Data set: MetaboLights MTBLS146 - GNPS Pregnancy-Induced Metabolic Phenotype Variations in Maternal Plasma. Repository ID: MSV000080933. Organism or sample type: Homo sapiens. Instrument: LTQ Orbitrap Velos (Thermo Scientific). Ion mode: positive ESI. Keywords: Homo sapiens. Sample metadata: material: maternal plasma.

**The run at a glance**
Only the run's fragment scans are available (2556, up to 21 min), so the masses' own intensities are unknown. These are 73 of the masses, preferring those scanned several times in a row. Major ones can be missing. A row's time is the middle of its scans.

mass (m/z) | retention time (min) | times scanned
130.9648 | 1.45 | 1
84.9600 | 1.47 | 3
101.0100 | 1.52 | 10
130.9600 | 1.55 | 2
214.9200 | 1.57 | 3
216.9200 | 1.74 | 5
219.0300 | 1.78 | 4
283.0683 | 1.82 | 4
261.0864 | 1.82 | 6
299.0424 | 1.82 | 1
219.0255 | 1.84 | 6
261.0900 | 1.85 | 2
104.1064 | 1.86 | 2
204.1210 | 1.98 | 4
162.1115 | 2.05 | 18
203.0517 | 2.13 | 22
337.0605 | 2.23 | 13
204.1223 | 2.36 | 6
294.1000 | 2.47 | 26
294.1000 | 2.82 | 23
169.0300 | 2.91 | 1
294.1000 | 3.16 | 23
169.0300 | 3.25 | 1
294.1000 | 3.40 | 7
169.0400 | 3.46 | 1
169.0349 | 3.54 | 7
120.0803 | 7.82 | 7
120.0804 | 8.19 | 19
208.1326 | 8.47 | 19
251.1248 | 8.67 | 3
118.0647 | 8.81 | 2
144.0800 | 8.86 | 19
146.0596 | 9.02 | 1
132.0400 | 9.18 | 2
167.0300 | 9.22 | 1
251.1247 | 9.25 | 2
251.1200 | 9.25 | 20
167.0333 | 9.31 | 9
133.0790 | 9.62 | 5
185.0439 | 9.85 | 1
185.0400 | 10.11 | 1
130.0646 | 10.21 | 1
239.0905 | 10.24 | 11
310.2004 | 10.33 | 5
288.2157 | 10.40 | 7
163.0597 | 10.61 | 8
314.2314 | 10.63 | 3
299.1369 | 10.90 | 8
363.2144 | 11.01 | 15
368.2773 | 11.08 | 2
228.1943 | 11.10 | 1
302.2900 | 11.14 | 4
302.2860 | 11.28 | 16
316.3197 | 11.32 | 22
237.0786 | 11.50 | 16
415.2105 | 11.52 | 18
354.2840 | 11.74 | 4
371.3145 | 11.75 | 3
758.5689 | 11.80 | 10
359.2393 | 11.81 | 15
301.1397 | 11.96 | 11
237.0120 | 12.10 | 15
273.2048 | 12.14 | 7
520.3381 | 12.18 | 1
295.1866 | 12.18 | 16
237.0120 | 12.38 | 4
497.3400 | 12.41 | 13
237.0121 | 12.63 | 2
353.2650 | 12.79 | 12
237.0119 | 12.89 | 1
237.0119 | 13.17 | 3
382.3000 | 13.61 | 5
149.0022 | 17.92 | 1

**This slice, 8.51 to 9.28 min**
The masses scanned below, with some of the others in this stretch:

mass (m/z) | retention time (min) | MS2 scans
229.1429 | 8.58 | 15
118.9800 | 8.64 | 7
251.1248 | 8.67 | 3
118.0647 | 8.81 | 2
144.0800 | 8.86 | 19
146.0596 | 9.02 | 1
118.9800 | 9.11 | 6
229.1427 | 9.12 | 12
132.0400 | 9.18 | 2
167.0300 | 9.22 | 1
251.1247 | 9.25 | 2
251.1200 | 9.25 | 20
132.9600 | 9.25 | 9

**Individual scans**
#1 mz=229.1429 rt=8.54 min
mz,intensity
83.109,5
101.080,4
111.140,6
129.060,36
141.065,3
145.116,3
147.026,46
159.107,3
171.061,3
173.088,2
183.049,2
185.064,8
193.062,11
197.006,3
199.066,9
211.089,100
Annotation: Tentative composition C12H21O4+. This scan alone may not settle the call. Some main peaks are unassigned, so the spectrum may be mixed.

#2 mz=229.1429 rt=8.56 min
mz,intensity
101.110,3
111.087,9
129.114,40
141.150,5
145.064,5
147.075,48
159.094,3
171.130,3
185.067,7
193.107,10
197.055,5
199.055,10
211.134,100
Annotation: C12H21O4+; most likely C12H20O4 as [M+H]+. No structure assigned. Some main peaks are unassigned, so the spectrum may be mixed.

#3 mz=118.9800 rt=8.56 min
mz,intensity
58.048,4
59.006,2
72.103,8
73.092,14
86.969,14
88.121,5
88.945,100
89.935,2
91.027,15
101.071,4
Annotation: Reads as inorganic or metal-containing ion. This scan alone may not settle the call.

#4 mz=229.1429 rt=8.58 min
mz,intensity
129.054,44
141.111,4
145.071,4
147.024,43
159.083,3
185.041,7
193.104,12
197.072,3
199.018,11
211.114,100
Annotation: Tentative composition C12H21O4+. This scan alone may not settle the call. Some main peaks are unassigned, so the spectrum may be mixed.

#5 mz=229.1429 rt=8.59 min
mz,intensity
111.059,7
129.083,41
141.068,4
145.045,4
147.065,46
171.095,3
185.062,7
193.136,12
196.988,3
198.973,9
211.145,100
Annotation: Ion formula C12H21O4+; adduct and structure open. This scan alone may not settle the call. Some main peaks are unassigned, so the spectrum may be mixed.

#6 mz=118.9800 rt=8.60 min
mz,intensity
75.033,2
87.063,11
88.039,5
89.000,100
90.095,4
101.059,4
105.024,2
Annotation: Reads as inorganic or metal-containing ion. This scan alone may not settle the call.

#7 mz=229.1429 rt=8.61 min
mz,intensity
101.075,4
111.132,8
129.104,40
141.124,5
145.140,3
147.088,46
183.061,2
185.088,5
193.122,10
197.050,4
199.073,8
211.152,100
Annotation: Tentative composition C12H21O4+. This scan alone may not settle the call. Some main peaks are unassigned, so the spectrum may be mixed.

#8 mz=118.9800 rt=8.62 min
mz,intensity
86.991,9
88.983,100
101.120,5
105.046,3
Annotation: Reads as inorganic or metal-containing ion. This scan alone may not settle the call.

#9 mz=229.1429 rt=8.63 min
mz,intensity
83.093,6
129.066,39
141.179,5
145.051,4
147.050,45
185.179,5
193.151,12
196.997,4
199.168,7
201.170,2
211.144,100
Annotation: Tentative composition C12H21O4+. This scan alone may not settle the call. Some main peaks are unassigned, so the spectrum may be mixed.

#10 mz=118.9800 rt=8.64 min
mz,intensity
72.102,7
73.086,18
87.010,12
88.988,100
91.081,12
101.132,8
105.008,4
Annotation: Reads as inorganic or metal-containing ion. This scan alone may not settle the call.

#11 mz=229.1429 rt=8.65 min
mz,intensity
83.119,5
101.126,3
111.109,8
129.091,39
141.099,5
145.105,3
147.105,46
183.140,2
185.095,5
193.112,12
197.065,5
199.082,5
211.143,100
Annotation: Tentative composition C12H21O4+. This scan alone may not settle the call. Some main peaks are unassigned, so the spectrum may be mixed.

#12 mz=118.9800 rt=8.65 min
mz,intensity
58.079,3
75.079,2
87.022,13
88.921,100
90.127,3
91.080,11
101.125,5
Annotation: Reads as inorganic or metal-containing ion. This scan alone may not settle the call.

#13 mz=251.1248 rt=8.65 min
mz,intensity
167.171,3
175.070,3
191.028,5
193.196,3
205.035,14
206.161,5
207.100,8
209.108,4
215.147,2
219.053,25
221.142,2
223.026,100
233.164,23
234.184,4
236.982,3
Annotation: Tentative composition C12H20NaO4+. This ion alone may not settle the call. Some main peaks are unassigned, so the spectrum may be mixed.

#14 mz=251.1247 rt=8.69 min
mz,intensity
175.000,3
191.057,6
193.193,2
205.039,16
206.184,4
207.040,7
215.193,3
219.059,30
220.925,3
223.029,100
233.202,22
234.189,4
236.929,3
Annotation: Ion formula C12H20NaO4+; adduct and structure open. This ion alone may not settle the call. Some main peaks are unassigned, so the spectrum may be mixed.

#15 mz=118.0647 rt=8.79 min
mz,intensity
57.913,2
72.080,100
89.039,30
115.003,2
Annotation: Tentative composition C8H8N+. This scan alone may not settle the call. Some main peaks are unassigned, so the spectrum may be mixed.

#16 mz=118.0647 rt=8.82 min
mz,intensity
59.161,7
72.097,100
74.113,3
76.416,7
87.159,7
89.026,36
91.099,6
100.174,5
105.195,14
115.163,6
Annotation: Tentative composition C8H8N+. This scan alone may not settle the call. Some main peaks are unassigned, so the spectrum may be mixed.

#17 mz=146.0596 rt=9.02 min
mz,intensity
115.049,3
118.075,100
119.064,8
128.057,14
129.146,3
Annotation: Tentative composition C9H8NO+. This scan alone may not settle the call. Some main peaks are unassigned, so the spectrum may be mixed.

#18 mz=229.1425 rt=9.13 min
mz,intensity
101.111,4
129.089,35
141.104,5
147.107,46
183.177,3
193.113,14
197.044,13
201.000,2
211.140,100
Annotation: Tentative composition C12H21O4+. This scan alone may not settle the call. Some main peaks are unassigned, so the spectrum may be mixed.

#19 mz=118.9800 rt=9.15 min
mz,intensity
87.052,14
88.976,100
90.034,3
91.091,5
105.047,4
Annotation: Reads as inorganic or metal-containing ion. This scan alone may not settle the call.

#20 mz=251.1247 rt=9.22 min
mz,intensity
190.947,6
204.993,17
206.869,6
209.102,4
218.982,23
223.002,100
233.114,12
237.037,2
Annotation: Ion formula C12H20NaO4+; adduct and structure open. This ion alone may not settle the call. Some main peaks are unassigned, so the spectrum may be mixed.

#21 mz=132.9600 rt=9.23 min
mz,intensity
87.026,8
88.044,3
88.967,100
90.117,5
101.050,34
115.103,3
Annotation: Reads as inorganic or metal-containing ion. This scan alone may not settle the call.

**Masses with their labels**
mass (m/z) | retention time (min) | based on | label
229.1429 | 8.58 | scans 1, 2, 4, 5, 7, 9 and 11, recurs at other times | probably C12H20O4 [M+H]+ (the spectrum may be mixed) (perhaps background, or a peak's tail)
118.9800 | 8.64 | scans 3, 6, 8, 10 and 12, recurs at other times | probably an inorganic or metal-containing ion (perhaps background, or a peak's tail)
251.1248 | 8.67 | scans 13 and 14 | tentatively C12H20NaO4+ (the spectrum may be mixed)
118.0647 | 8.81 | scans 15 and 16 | tentatively C8H8N+ (the spectrum may be mixed)
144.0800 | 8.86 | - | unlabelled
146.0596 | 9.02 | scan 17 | tentatively C9H8NO+ (the spectrum may be mixed)
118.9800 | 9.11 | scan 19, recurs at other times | probably an inorganic or metal-containing ion (perhaps background, or a peak's tail)
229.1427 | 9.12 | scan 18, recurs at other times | tentatively C12H21O4+ (the spectrum may be mixed) (perhaps background, or a peak's tail)
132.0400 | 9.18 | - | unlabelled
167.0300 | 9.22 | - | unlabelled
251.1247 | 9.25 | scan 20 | probably C12H20NaO4+ (the spectrum may be mixed)
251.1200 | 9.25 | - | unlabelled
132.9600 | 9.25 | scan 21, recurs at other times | probably an inorganic or metal-containing ion (perhaps background, or a peak's tail)